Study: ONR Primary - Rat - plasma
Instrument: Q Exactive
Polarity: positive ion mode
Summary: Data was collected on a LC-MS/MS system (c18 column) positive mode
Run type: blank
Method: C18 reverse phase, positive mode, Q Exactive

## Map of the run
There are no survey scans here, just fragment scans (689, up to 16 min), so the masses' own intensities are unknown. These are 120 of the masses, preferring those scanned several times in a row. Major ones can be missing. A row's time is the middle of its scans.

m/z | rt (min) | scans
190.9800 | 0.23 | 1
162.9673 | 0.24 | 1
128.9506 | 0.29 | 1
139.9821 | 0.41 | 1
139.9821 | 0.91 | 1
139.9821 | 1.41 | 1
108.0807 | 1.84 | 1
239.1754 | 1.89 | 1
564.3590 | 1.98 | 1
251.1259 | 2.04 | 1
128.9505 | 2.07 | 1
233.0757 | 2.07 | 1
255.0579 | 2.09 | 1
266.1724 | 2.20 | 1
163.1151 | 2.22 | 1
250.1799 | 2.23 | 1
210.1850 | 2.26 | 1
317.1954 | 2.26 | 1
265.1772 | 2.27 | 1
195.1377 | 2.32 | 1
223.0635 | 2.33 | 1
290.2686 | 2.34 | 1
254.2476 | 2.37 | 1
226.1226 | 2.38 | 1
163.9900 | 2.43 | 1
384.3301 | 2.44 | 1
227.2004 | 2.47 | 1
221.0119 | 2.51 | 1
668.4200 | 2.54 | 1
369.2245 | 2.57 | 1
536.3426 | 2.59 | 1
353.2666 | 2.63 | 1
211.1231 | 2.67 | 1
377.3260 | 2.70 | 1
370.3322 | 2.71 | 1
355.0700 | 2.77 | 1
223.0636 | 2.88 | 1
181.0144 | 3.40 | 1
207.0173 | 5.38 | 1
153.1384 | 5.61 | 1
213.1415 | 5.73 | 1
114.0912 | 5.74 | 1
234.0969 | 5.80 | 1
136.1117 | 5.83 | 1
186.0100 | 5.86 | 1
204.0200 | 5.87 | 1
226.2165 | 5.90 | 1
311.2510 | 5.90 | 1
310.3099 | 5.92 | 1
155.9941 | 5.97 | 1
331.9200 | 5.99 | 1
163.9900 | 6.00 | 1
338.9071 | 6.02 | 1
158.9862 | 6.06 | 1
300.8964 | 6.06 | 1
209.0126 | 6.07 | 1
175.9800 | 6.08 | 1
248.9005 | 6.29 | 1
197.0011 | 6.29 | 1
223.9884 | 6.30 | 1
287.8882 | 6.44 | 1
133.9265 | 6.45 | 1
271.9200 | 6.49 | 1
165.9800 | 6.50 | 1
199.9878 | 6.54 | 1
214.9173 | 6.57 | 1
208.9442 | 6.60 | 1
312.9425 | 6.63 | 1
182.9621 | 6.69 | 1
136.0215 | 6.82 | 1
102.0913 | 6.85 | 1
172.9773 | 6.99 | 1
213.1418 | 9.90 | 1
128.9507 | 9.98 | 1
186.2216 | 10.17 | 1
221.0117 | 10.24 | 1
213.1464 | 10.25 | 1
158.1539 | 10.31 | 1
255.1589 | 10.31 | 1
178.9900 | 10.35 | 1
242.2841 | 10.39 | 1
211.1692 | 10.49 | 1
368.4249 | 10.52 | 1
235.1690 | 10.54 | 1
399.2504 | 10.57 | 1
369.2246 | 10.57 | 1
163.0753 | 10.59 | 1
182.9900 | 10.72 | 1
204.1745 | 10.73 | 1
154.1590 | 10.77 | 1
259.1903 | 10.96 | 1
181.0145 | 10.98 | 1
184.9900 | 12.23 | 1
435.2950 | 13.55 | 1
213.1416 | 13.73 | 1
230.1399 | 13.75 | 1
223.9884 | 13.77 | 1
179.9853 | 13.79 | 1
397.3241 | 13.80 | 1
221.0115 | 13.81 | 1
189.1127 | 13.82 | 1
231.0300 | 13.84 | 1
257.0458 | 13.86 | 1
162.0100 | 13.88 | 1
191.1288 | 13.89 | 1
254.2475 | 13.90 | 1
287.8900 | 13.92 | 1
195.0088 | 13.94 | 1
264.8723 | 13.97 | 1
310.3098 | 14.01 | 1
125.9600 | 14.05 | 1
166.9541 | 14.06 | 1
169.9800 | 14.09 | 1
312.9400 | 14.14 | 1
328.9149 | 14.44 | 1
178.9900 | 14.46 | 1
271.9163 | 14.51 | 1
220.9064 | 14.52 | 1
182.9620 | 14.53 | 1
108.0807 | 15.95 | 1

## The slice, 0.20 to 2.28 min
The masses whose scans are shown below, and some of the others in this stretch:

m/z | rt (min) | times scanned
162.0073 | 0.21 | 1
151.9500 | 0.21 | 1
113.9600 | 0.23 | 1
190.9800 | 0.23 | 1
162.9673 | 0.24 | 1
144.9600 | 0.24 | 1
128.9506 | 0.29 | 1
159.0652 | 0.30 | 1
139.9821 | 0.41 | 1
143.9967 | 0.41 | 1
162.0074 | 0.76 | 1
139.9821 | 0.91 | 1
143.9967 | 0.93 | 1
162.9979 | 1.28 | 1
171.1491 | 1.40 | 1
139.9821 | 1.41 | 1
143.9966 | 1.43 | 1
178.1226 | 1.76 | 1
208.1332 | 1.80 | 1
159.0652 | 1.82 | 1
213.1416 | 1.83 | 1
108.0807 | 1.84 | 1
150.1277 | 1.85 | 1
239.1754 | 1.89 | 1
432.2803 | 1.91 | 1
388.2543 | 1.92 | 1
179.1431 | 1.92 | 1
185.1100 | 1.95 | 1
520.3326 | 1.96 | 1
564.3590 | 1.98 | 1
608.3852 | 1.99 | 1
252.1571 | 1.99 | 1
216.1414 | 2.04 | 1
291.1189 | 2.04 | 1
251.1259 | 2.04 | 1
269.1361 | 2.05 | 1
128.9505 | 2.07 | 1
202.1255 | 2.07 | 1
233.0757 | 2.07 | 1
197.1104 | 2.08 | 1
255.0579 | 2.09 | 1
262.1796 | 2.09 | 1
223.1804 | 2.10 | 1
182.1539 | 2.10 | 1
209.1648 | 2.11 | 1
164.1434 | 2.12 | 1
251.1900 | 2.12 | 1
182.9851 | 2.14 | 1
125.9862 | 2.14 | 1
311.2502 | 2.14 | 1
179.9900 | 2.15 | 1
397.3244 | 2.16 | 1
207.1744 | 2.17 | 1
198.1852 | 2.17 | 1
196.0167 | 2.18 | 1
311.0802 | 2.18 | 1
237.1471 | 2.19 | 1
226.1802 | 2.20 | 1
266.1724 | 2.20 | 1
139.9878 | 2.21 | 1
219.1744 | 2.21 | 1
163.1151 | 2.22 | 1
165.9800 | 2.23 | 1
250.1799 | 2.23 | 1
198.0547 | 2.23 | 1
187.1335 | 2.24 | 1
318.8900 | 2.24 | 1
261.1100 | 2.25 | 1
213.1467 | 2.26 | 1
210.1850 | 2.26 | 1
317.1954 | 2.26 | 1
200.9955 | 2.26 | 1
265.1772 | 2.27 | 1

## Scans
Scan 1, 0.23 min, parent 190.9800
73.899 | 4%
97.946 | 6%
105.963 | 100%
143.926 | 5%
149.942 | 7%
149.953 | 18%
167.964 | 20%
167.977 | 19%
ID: Reads as inorganic or metal-containing ion.

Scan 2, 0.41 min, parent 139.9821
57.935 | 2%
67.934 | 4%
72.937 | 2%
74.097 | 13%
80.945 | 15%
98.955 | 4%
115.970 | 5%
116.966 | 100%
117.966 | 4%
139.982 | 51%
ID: Reads as inorganic or metal-containing ion.

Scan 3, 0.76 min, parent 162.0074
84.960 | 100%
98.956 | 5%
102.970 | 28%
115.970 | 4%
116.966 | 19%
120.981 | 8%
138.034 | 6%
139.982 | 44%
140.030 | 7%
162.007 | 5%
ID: Reads as inorganic or metal-containing ion.

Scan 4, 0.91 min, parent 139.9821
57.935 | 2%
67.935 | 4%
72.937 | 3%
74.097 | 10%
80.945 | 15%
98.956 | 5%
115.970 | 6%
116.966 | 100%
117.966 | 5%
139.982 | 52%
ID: Reads as inorganic or metal-containing ion.

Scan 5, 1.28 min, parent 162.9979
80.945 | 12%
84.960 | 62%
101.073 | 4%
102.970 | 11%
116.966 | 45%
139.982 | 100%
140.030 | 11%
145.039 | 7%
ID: Reads as inorganic or metal-containing ion.

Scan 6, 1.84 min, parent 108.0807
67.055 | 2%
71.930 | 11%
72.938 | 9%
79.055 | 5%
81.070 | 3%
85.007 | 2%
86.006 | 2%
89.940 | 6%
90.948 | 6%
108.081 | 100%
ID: Ion formula probably C7H10N+.

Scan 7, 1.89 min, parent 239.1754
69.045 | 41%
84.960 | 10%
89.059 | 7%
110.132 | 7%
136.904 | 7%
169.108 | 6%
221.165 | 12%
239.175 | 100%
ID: C13H23N2O2+; most likely C13H22N2O2 as [M+H]+. No structure assigned.
Candidates for C13H22N2O2 [M+H]+, with the chance of each:
  10-imidazol-1-yldecanoic acid, O=C(O)CCCCCCCCCn1ccnc1 (0.48)
  8-imidazol-1-yl-8-methylnonanoic acid, CC(C)(CCCCCCC(=O)O)n1ccnc1 (0.05)
  other (0.47)
Peak assignments:
  69.045 C3H5N2+
  221.165 C13H21N2O+ (H2O lost)
  239.175 precursor

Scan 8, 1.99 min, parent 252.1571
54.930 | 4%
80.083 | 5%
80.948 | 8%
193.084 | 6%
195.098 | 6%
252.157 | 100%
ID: Ion formula probably C12H23NNaO3+.

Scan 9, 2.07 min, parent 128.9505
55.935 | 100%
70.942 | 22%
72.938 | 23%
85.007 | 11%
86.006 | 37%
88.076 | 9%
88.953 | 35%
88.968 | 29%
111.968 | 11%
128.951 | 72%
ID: Reads as inorganic or metal-containing ion.

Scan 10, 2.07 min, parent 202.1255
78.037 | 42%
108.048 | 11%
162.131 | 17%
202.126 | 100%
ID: Ion formula probably C10H20NOS+.
Peak assignments:
  78.037 C2H8NS+
  108.048 C3H10NOS+ (C7H10 lost)
  202.126 precursor

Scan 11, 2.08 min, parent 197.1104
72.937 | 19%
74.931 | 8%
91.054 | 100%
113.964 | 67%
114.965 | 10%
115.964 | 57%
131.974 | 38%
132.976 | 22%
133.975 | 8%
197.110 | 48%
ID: No formula scored well. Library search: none.

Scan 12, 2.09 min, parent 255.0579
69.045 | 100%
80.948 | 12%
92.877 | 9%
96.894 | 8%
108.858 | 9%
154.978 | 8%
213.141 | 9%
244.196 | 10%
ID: Candidate ion formulas, none certain: C14H11N2OS+, score 0.17. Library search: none.

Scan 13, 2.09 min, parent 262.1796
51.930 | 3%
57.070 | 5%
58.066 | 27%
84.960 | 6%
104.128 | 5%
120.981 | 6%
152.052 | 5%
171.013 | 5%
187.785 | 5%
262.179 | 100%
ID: Ion formula probably C16H24NO2+.

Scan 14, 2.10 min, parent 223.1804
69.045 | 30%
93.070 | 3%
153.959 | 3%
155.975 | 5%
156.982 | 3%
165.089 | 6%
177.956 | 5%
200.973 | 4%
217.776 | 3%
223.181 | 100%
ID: Ion formula probably C13H23N2O+.
Peak assignments:
  69.045 C3H5N2+
  93.070 C7H9+
  223.181 precursor

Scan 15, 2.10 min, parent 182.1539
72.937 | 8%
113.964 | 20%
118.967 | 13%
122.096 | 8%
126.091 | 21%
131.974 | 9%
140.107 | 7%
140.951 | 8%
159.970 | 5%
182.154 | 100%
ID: C11H20NO+; most likely C11H19NO as [M+H]+. No structure assigned.

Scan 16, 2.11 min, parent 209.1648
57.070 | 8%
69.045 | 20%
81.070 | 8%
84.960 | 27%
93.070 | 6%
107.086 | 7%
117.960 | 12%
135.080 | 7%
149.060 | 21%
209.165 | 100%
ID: Composition C12H21N2O+; not identified further. This scan alone may not settle the call.

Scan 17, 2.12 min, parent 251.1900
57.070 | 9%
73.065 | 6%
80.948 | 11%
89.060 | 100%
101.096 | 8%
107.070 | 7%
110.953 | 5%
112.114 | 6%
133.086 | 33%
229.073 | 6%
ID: No formula scored well. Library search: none.

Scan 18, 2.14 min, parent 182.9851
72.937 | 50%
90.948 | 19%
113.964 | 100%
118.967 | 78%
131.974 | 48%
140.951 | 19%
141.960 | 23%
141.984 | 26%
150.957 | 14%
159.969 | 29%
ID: Reads as inorganic or metal-containing ion.

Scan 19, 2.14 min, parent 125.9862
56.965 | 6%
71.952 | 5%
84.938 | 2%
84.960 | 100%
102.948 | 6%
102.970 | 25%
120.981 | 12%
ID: Reads as inorganic or metal-containing ion.

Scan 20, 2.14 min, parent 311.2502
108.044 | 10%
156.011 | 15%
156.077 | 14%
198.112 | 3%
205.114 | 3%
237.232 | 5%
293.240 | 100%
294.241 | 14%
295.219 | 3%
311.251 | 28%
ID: Losses from the precursor: H2O to 293.240. No formula scored well. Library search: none.

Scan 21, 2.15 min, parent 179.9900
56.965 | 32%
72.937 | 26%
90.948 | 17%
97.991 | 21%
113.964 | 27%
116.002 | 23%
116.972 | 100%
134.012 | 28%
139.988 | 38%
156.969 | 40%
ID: Reads as inorganic or metal-containing ion.

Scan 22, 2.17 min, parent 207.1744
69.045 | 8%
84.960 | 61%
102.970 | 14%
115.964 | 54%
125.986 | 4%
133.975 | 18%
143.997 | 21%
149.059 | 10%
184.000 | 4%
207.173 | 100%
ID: Ion formula probably C14H23O+. This scan alone may not settle the call. Some main peaks are unassigned, so the spectrum may be mixed.

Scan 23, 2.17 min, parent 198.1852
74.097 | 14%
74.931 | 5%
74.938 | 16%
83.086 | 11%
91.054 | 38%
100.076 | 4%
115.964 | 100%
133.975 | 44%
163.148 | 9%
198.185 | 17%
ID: Ion formula probably C12H24NO+. This scan alone may not settle the call. Some main peaks are unassigned, so the spectrum may be mixed.

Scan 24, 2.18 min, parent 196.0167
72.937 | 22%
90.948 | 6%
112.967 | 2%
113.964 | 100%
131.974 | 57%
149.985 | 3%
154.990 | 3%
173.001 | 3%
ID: Reads as inorganic or metal-containing ion.

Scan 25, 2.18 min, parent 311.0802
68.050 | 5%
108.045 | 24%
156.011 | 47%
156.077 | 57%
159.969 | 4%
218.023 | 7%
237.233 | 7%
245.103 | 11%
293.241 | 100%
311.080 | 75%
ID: Composition C12H15N4O4S+; not identified further.
Peak assignments:
  68.050 C4H6N+
  108.045 C6H6NO+
  156.011 C6H6NO2S+
  156.077 C6H10N3O2+
  218.023 C6H8N3O4S+ (C6H7N lost)
  245.103 C12H13N4O2+ (H2O2S lost)
  311.080 precursor

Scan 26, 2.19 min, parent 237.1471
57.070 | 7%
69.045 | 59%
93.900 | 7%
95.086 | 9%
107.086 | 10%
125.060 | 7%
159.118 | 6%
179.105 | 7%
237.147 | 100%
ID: No formula scored well. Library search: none.

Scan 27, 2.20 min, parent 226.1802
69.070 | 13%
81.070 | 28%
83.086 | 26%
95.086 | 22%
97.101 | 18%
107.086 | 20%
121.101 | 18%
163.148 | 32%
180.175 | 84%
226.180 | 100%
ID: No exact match. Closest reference: FA 13:1;O2 ([M+H-H2O]+ 227.1642), shifted by -0.9840 (+HN -O). That gives C13H24NO2+. Most simply O replaced by NH (such as acid to amide), position undetermined. The scaffold is a hypothesis.
Peak assignments:
  69.070 C5H9+
  81.070 C6H9+
  83.086 C6H11+
  95.086 C7H11+
  97.101 C7H13+
  107.086 C8H11+
  121.101 C9H13+
  163.148 C12H19+ (CH5NO2 lost)
  180.175 C12H22N+ (CH2O2 lost)
  226.180 precursor

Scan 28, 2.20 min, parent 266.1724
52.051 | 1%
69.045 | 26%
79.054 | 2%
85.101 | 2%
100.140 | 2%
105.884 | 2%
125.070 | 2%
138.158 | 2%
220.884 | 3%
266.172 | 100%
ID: Ion formula probably C13H25NNaO3+. Another ion of the same compound would help confirm this.

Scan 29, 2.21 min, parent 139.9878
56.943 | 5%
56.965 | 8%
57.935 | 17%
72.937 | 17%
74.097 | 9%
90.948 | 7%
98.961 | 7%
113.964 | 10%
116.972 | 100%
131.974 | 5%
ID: Reads as inorganic or metal-containing ion.

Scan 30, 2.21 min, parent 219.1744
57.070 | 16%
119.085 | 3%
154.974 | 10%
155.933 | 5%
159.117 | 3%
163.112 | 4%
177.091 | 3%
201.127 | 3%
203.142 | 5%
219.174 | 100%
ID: C15H23O+; most likely C15H22O as [M+H]+. No structure assigned.
Candidates for C15H22O [M+H]+, with the chance of each:
  3,5-Di-tert-butylbenzaldehyde, CC(C)(C)c1cc(C=O)cc(C(C)(C)C)c1 (0.22)
  C=C1C=C(C(C)(C)C)C(=O)C(C(C)(C)C)=C1 (0.10)
  other (0.68)
Peak assignments:
  57.070 C4H9+
  119.085 C9H11+
  159.117 C12H15+ (C3H8O lost)
  163.112 C11H15O+ (C4H8 lost)
  203.142 C14H19O+ (CH4 lost)
  219.174 precursor

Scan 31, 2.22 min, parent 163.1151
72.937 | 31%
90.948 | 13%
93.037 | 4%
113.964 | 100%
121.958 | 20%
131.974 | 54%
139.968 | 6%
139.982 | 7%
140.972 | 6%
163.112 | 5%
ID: Ion formula probably C8H19OS+. This spectrum alone may not be enough to confirm it. Some main peaks are unassigned, so the spectrum may be mixed.

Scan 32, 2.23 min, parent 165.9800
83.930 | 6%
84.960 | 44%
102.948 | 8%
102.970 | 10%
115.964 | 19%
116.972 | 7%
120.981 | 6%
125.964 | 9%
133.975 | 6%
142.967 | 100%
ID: Reads as inorganic or metal-containing ion.

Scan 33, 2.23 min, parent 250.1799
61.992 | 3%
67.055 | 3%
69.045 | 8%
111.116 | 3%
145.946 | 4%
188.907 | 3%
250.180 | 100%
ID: Ion formula probably C15H24NO2+.

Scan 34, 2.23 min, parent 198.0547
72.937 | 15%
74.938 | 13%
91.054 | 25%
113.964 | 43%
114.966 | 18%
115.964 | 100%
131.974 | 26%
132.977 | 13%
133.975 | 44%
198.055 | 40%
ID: No formula scored well. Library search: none.

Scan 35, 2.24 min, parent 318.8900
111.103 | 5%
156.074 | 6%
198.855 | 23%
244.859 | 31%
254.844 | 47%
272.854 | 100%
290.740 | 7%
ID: Reads as inorganic or metal-containing ion.

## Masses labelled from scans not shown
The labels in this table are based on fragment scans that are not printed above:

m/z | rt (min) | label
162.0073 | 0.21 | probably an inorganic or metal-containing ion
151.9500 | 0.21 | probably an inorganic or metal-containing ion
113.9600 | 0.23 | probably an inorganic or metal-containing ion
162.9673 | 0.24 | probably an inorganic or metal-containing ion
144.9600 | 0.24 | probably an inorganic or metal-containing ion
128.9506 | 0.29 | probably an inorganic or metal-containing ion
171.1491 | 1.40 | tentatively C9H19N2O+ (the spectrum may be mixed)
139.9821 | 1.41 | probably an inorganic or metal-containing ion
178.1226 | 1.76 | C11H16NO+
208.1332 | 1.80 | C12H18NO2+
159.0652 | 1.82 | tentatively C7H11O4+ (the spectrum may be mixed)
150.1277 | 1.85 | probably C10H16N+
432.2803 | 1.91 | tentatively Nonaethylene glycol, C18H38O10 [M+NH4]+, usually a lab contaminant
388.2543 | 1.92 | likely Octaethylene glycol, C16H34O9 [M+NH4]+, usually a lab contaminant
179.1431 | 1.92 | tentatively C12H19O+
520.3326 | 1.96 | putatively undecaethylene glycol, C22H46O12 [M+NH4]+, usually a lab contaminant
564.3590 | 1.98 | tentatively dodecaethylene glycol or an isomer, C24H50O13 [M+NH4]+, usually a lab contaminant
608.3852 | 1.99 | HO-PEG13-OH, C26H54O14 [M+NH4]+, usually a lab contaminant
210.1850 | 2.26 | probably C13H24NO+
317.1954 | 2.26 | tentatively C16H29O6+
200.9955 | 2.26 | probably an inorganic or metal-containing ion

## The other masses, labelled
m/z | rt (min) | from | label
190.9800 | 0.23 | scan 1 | probably an inorganic or metal-containing ion
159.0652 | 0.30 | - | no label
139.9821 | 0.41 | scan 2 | probably an inorganic or metal-containing ion
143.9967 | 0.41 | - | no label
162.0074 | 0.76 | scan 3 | probably an inorganic or metal-containing ion
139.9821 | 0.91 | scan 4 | probably an inorganic or metal-containing ion
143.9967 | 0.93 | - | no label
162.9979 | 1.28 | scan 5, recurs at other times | probably an inorganic or metal-containing ion (perhaps background, or a peak's tail)
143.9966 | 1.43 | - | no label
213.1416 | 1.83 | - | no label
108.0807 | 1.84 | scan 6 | tentatively C7H10N+
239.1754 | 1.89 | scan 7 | probably C13H22N2O2 [M+H]+
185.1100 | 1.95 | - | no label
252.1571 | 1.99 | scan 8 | tentatively C12H23NNaO3+
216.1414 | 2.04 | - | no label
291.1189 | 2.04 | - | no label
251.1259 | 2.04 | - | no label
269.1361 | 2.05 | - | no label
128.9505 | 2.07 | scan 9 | probably an inorganic or metal-containing ion
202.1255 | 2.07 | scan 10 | tentatively C10H20NOS+
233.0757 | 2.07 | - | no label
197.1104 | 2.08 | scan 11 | no label
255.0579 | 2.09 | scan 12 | no label
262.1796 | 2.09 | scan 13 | tentatively C16H24NO2+
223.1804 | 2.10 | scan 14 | tentatively C13H23N2O+
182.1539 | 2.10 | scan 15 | probably C11H19NO [M+H]+
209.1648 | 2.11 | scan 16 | probably C12H21N2O+
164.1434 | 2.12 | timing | probably [M+H-H2O]+ of the molecule that gives 182.1539 (C11H19NO)
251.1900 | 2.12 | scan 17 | no label
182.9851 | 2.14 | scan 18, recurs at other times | probably an inorganic or metal-containing ion (perhaps background, or a peak's tail)
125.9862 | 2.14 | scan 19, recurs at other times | probably an inorganic or metal-containing ion (perhaps background, or a peak's tail)
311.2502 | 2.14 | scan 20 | no label
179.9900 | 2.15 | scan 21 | probably an inorganic or metal-containing ion
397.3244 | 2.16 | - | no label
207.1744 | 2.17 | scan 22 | tentatively C14H23O+ (the spectrum may be mixed)
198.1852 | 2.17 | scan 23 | tentatively C12H24NO+ (the spectrum may be mixed)
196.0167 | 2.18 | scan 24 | probably an inorganic or metal-containing ion
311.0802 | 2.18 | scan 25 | C12H15N4O4S+
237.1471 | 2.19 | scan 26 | no label
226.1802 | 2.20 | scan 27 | C13H24NO2+
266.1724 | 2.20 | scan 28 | tentatively C13H25NNaO3+
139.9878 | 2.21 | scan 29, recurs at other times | probably an inorganic or metal-containing ion (perhaps background, or a peak's tail)
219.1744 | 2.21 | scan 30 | probably C15H22O [M+H]+
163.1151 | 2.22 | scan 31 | tentatively C8H19OS+ (the spectrum may be mixed)
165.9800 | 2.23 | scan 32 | probably an inorganic or metal-containing ion
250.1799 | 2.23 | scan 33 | tentatively C15H24NO2+
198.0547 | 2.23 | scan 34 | no label
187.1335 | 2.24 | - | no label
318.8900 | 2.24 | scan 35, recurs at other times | probably an inorganic or metal-containing ion (perhaps background, or a peak's tail)
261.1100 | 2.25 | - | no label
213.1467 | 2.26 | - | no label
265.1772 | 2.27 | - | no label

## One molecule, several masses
- At 2.10 min, 2 masses probably come from one molecule, C11H19NO: 182.1539 [M+H]+ and 164.1434 [M+H-H2O]+.